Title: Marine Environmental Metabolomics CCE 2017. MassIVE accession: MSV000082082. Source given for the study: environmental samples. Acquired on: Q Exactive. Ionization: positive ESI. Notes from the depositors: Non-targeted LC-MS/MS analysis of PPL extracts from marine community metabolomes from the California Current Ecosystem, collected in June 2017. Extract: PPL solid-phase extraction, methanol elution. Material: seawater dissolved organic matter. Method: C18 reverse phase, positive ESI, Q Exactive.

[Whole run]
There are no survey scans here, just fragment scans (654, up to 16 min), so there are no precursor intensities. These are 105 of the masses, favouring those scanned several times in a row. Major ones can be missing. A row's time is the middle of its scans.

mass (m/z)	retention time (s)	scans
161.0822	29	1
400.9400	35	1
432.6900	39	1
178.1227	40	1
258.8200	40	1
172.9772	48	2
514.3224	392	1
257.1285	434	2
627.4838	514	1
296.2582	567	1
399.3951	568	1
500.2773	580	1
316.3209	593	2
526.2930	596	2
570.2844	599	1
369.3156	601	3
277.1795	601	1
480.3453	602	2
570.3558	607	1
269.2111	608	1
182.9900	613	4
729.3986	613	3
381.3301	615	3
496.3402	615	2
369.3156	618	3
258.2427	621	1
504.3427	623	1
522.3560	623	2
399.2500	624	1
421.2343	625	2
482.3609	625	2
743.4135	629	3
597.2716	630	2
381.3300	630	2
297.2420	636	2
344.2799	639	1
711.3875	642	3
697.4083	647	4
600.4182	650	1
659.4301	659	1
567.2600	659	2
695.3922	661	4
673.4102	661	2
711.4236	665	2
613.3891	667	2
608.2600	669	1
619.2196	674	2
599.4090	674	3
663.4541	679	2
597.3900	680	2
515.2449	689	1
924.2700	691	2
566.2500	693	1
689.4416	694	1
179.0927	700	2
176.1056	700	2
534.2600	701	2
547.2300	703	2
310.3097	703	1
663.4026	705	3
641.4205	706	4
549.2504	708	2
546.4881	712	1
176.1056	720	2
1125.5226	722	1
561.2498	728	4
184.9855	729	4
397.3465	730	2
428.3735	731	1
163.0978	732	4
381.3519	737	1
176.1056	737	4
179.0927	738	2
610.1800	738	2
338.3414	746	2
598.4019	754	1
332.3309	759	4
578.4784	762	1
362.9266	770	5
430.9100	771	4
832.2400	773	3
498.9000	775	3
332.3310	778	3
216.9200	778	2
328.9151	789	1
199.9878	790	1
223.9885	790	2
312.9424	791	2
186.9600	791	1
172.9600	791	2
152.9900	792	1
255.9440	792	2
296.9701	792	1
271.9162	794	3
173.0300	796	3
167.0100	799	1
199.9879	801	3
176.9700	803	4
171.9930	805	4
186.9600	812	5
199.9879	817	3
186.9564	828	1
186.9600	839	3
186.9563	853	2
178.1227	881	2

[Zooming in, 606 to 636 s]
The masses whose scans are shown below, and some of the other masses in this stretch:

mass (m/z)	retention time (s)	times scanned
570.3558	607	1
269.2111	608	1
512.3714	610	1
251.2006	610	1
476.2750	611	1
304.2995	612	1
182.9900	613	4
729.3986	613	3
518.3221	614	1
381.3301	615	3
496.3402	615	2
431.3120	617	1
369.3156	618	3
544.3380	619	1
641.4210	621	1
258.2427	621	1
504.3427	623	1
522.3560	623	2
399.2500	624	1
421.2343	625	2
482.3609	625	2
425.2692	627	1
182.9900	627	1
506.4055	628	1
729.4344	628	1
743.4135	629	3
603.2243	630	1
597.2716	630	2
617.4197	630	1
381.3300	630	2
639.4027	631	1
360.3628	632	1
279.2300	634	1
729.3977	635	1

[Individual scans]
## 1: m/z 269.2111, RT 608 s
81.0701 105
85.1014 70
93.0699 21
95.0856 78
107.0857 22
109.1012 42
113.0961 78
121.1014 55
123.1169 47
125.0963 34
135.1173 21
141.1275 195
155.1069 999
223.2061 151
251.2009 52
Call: Composition C16H29O3+; not identified further. (p = 0.99).
Fragment ions:
81.0701: C6H9+ loss of C10H20O3
85.1014: C6H13+ loss of C10H16O3
95.0856: C7H11+ loss of C9H18O3
109.1012: C8H13+ loss of C8H16O3
113.0961: C7H13O+ loss of C9H16O2
121.1014: C9H13+ loss of C7H16O3
123.1169: C9H15+ loss of C7H14O3
141.1275: C9H17O+ loss of C7H12O2
155.1069: C9H15O2+ loss of C7H14O
223.2061: C15H27O+ loss of CH2O2
251.2009: C16H27O2+ loss of H2O

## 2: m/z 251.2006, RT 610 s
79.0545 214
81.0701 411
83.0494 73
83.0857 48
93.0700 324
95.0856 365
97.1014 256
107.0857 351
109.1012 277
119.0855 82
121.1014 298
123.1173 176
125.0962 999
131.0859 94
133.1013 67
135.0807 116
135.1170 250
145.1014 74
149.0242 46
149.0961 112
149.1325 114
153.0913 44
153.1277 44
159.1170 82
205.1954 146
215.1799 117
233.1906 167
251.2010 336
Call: Composition C16H27O2+; not identified further. (p = 1.00).
Fragment ions:
79.0545: C6H7+ loss of C10H20O2
81.0701: C6H9+ loss of C10H18O2
83.0494: C5H7O+ loss of C11H20O
83.0857: C6H11+ loss of C10H16O2
93.0700: C7H9+ loss of C9H18O2
95.0856: C7H11+ loss of C9H16O2
97.1014: C7H13+ loss of C9H14O2
107.0857: C8H11+ loss of C8H16O2
109.1012: C8H13+ loss of C8H14O2
119.0855: C9H11+ loss of C7H16O2
121.1014: C9H13+ loss of C7H14O2
123.1173: C9H15+ loss of C7H12O2
125.0962: C8H13O+ loss of C8H14O
131.0859: C10H11+
133.1013: C10H13+ loss of C6H14O2
135.0807: C9H11O+ loss of C7H16O
135.1170: C10H15+ loss of C6H12O2
149.0961: C10H13O+ loss of C6H14O
149.1325: C11H17+ loss of C5H10O2
153.0913: C9H13O2+ loss of C7H14
153.1277: C10H17O+ loss of C6H10O
205.1954: C15H25+ loss of CH2O2
215.1799: C16H23+ loss of 2 H2O
233.1906: C16H25O+ loss of H2O
251.2010: precursor

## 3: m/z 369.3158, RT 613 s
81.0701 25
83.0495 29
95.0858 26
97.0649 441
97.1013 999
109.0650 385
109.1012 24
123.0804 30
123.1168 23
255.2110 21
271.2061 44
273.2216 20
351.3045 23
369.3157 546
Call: C26H41O+; most likely C26H40O as [M+H]+. No structure assigned. (p = 0.98). Likely class: Steroids and steroid derivatives.
Candidates for C26H40O [M+H]+, with the chance of each:
26,27-Dinorergosta-4,22-dien-3-one, CC(C)C=CC(C)C1CCC2C3CCC4=CC(=O)CCC4(C)C3CCC12C, p=32%
C=CCCCC(C)C1CCC2C3CCC4=CC(=O)CCC4(C)C3CCC12C, p=6%
none of these, p=62%
Fragment ions:
97.0649: C6H9O+
97.1013: C7H13+
109.0650: C7H9O+
271.2061: C19H27O+ loss of C7H14
369.3157: precursor

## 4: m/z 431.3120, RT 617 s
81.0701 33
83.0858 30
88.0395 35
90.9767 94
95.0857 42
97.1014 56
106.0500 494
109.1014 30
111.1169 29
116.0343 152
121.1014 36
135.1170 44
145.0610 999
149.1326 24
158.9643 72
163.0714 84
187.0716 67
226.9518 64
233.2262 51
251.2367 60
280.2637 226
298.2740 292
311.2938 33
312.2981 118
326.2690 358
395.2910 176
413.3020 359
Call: C22H43N2O6+; most likely C22H42N2O6 as [M+H]+. No structure assigned. (p = 1.00). Likely class: Carboxylic acids and derivatives.
Fragment ions:
95.0857: C7H11+
97.1014: C7H13+
106.0500: C3H8NO3+
116.0343: C4H6NO3+
135.1170: C10H15+
145.0610: C5H9N2O3+
163.0714: C5H11N2O4+
187.0716: C7H11N2O4+
233.2262: C17H29+ loss of C5H14N2O6
251.2367: C17H31O+ loss of C5H12N2O5
280.2637: C18H34NO+ loss of C4H9NO5
298.2740: C18H36NO2+ loss of C4H7NO4
326.2690: C19H36NO3+ loss of C3H7NO3
395.2910: C22H39N2O4+ loss of 2 H2O
413.3020: C22H41N2O5+ loss of H2O

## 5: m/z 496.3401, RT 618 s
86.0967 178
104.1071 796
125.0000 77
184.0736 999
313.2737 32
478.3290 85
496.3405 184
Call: Fragments are those of a lysophosphatidylcholine. Mass fits LPC 16:0, C24H50NO7P, as [M+H]+.
Fragment ions:
86.0967: C5H12N+
104.1071: C5H14NO+
125.0000: C2H6O4P+
184.0736: C5H15NO4P+
478.3290: C24H49NO6P+ loss of H2O
496.3405: precursor

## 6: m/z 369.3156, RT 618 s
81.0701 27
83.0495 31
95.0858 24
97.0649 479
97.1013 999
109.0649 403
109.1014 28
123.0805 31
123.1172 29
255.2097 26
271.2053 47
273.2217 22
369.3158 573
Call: C26H41O+; most likely C26H40O as [M+H]+. No structure assigned. (p = 0.98). Likely class: Steroids and steroid derivatives.
Candidates for C26H40O [M+H]+, with the chance of each:
26,27-Dinorergosta-4,22-dien-3-one, CC(C)C=CC(C)C1CCC2C3CCC4=CC(=O)CCC4(C)C3CCC12C, p=32%
C=CCCCC(C)C1CCC2C3CCC4=CC(=O)CCC4(C)C3CCC12C, p=6%
none of these, p=62%
Fragment ions:
97.0649: C6H9O+
97.1013: C7H13+
109.0649: C7H9O+
271.2053: C19H27O+ loss of C7H14
369.3158: precursor

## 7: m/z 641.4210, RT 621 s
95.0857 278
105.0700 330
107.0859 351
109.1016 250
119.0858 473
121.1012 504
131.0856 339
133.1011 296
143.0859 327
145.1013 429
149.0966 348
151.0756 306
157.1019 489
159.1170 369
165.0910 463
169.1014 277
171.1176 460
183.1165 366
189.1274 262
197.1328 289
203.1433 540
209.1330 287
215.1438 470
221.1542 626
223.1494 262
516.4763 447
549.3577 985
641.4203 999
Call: Composition C42H57O5+; not identified further. (p = 0.95). Likely class: Prenol lipids.
Candidates for C42H58O6 [M+H-H2O]+, with the chance of each:
Fucoxanthin, CC(=O)OC1CC(C)(C)C(=C=CC(C)=CC=CC(C)=CC=CC=C(C)C=CC=C(C)C(=O)CC23OC2(C)CC(O)CC3(C)C)C(C)(O)C1, p=23%
none of these, p=77%
Fragment ions:
95.0857: C7H11+
105.0700: C8H9+
107.0859: C8H11+
109.1016: C8H13+
119.0858: C9H11+
121.1012: C9H13+
131.0856: C10H11+
133.1011: C10H13+
143.0859: C11H11+
145.1013: C11H13+
149.0966: C10H13O+
151.0756: C9H11O2+
157.1019: C12H13+
159.1170: C12H15+
165.0910: C10H13O2+
169.1014: C13H13+
171.1176: C13H15+
183.1165: C14H15+
189.1274: C13H17O+
197.1328: C15H17+
203.1433: C14H19O+
209.1330: C16H17+
215.1438: C15H19O+
221.1542: C14H21O2+
549.3577: C35H49O5+ loss of C7H8
641.4203: precursor

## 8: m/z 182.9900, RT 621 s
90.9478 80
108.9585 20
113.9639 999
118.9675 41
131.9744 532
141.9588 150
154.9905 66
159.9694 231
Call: Reads as inorganic or metal-containing ion. (p = 0.80)

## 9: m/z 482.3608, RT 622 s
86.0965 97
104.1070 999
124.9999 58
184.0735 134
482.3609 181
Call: Likely the lipid LPC O-16:0 (C24H52NO6P, [M+H]+). (p = 0.84).
Fragment ions:
86.0965: C5H12N+
104.1070: C5H14NO+
124.9999: C2H6O4P+
184.0735: C5H15NO4P+
482.3609: precursor

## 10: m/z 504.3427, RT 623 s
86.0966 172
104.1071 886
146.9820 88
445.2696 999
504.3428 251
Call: Comes out with scan 9, and together they fit one molecule, C24H52NO6P, as [M+H]+ there and [M+Na]+ here. Tentatively the lipid LPC O-16:0 (C24H52NO6P, [M+Na]+). (p = 0.64).
Fragment ions:
86.0966: C5H12N+
104.1071: C5H14NO+
146.9820: C2H5NaO4P+
445.2696: C21H43NaO6P+ loss of C3H9N
504.3428: precursor

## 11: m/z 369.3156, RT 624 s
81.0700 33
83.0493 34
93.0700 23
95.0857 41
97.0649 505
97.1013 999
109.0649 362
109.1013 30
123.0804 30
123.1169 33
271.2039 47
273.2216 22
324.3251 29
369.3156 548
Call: Composition C26H41O+; not identified further. (p = 1.00). Likely class: Steroids and steroid derivatives.
Fragment ions:
95.0857: C7H11+
97.0649: C6H9O+
97.1013: C7H13+
109.0649: C7H9O+
369.3156: precursor

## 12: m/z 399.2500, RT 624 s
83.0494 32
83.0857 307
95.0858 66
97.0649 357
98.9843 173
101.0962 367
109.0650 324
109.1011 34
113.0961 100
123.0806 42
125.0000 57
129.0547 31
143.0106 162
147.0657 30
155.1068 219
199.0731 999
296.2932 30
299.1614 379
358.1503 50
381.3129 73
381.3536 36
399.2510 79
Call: Likely Tri(butoxyethyl)phosphate, CCCCOCCOP(=O)(OCCOCCCC)OCCOCCCC (C18H39O7P, [M+H]+). (p = 0.90). Likely class: Organic phosphoric acids and derivatives.
Candidates for C18H39O7P [M+H]+, with the chance of each:
Tri(butoxyethyl)phosphate, CCCCOCCOP(=O)(OCCOCCCC)OCCOCCCC, p=90%
none of these, p=10%
Fragment ions:
83.0857: C6H11+
95.0858: C7H11+
97.0649: C6H9O+
98.9843: H4O4P+
101.0962: C6H13O+
109.0650: C7H9O+
113.0961: C7H13O+
123.0806: C8H11O+
125.0000: C2H6O4P+
143.0106: C2H8O5P+
155.1068: C9H15O2+
199.0731: C6H16O5P+
299.1614: C12H28O6P+ loss of C6H12O
399.2510: precursor

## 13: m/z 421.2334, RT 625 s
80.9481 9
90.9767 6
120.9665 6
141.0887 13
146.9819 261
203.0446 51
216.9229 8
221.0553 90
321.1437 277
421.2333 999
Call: C18H39NaO7P+; most likely C18H39O7P as [M+Na]+. No structure assigned. (p = 1.00). Likely class: Organic phosphoric acids and derivatives.
Candidates for C18H39O7P [M+Na]+, with the chance of each:
Tri(butoxyethyl)phosphate, CCCCOCCOP(=O)(OCCOCCCC)OCCOCCCC, p=17%
none of these, p=83%
Fragment ions:
141.0887: C6H14NaO2+
146.9819: C2H5NaO4P+
203.0446: C6H13NaO4P+
221.0553: C6H15NaO5P+
321.1437: C12H27NaO6P+ loss of C6H12O
421.2333: precursor

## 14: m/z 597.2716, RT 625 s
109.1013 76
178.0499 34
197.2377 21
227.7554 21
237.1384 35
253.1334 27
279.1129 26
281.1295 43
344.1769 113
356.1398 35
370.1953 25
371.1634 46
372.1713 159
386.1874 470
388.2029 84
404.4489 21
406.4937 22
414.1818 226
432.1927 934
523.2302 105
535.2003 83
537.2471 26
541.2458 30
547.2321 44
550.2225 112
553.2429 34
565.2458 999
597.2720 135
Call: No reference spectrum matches. No confident formula. Neutral losses: CH4O to 565.2458. Small ions: 109.1013 C8H13+.

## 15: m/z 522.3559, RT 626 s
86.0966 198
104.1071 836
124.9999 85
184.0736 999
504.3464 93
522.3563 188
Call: Level 3: LPC 18:1 | C26H52NO7P | [M+H]+.
Fragment ions:
86.0966: C5H12N+
104.1071: C5H14NO+
124.9999: C2H6O4P+
184.0736: C5H15NO4P+
504.3464: C26H51NO6P+ loss of H2O
522.3563: precursor

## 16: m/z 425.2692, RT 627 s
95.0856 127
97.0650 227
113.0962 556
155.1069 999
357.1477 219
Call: Tentative composition C27H37O4+. (p = 0.59).
Fragment ions:
95.0856: C7H11+
97.0650: C6H9O+
113.0962: C7H13O+
155.1069: C9H15O2+

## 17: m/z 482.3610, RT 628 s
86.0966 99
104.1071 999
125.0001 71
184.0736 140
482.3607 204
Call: Likely the lipid LPC O-16:0 (C24H52NO6P, [M+H]+). (p = 0.84).
Fragment ions:
86.0966: C5H12N+
104.1071: C5H14NO+
125.0001: C2H6O4P+
184.0736: C5H15NO4P+
482.3607: precursor

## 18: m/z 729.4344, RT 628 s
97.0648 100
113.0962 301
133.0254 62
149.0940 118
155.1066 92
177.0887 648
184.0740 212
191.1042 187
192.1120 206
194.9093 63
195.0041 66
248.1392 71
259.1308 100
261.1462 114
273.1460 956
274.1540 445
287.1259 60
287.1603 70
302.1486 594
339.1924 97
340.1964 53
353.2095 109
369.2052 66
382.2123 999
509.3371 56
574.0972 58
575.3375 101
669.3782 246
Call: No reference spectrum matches. No confident formula. Small ions: 155.1066 C9H15O2+, 113.0962 C7H13O+, 97.0648 C6H9O+.

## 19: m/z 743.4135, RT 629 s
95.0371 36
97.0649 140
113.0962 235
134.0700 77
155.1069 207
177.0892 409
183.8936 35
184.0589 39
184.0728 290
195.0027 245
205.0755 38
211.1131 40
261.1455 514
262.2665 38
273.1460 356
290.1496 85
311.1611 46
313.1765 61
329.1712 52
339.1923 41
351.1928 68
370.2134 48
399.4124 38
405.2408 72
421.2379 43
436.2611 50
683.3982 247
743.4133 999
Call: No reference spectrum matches. No confident formula. Small ions: 155.1069 C9H15O2+, 113.0962 C7H13O+, 97.0649 C6H9O+.

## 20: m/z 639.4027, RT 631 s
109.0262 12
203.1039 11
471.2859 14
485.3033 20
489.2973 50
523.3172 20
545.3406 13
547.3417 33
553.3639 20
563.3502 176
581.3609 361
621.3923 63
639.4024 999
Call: C40H56NaO5+; most likely C40H56O5 as [M+Na]+. No structure assigned. (p = 0.90). Likely class: Prenol lipids. Another ion of the same compound would help confirm this.
Fragment ions:
485.3033: C31H42NaO3+ loss of C9H14O2
489.2973: C30H42NaO4+ loss of C10H14O
523.3172: C34H44NaO3+ loss of C6H12O2
553.3639: C36H50NaO3+ loss of C4H6O2
563.3502: C37H48NaO3+ loss of C3H8O2
581.3609: C37H50NaO4+ loss of C3H6O
621.3923: C40H54NaO4+ loss of H2O
639.4024: precursor

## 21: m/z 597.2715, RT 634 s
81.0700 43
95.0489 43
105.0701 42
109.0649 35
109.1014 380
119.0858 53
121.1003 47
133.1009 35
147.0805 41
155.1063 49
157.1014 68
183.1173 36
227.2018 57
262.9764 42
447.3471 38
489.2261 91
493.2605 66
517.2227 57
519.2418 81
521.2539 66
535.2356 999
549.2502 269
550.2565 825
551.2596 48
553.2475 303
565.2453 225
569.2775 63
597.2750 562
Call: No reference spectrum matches. Ranked ion formulas (unconfirmed): C34H37N4O6+ 0.09. Neutral losses: CH4O to 565.2453. Small ions: 157.1014 C12H13+, 119.0858 C9H11+, 109.1014 C8H13+.

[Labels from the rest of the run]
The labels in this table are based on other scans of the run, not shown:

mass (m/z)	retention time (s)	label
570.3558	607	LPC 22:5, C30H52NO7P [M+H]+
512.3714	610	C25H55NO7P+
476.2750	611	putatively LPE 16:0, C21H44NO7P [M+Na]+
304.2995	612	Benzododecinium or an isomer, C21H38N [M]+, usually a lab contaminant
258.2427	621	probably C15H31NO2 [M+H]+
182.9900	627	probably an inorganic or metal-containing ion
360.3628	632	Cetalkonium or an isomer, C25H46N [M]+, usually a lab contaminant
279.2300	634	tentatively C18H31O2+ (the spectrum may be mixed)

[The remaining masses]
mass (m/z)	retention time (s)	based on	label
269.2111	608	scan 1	C16H29O3+
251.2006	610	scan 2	C16H27O2+
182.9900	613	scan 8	probably an inorganic or metal-containing ion
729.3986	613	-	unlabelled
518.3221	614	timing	probably [M+Na]+ of the molecule that gives 496.3402 (LPC 16:0)
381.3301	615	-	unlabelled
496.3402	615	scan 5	LPC 16:0, C24H50NO7P [M+H]+
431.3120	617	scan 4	probably C22H42N2O6 [M+H]+
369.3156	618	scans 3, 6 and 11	probably C26H40O [M+H]+
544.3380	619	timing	probably [M+Na]+ of the molecule that gives 522.3560 (LPC 18:1)
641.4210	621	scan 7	C42H57O5+
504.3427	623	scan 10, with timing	probably [M+Na]+ of the molecule that gives 482.3609 (likely LPC O-16:0)
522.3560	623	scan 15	LPC 18:1, C26H52NO7P [M+H]+
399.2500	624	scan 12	likely Tri(butoxyethyl)phosphate, C18H39O7P [M+H]+, usually a lab contaminant
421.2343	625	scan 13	probably C18H39O7P [M+Na]+
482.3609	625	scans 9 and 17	likely LPC O-16:0, C24H52NO6P [M+H]+
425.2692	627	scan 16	tentatively C27H37O4+
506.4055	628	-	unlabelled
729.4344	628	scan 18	unlabelled
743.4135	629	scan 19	unlabelled
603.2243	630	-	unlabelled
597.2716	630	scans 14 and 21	unlabelled
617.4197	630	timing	probably [M+H]+ of the molecule that gives 639.4027 (C40H56O5)
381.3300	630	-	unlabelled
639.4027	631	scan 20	probably C40H56O5 [M+Na]+
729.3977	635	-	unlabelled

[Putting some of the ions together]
- At 615 s, 2 masses probably come from one molecule, LPC 16:0 (C24H50NO7P): 496.3402 [M+H]+ and 518.3221 [M+Na]+.
- At 623 s, 2 masses probably come from one molecule, LPC 18:1 (C26H52NO7P): 522.3560 [M+H]+ and 544.3380 [M+Na]+.
- At 625 s, 2 masses probably come from one molecule, likely LPC O-16:0 (C24H52NO6P): 482.3609 [M+H]+ and 504.3427 [M+Na]+.
- At 631 s, 2 masses probably come from one molecule, C40H56O5: 639.4027 [M+Na]+ and 617.4197 [M+H]+.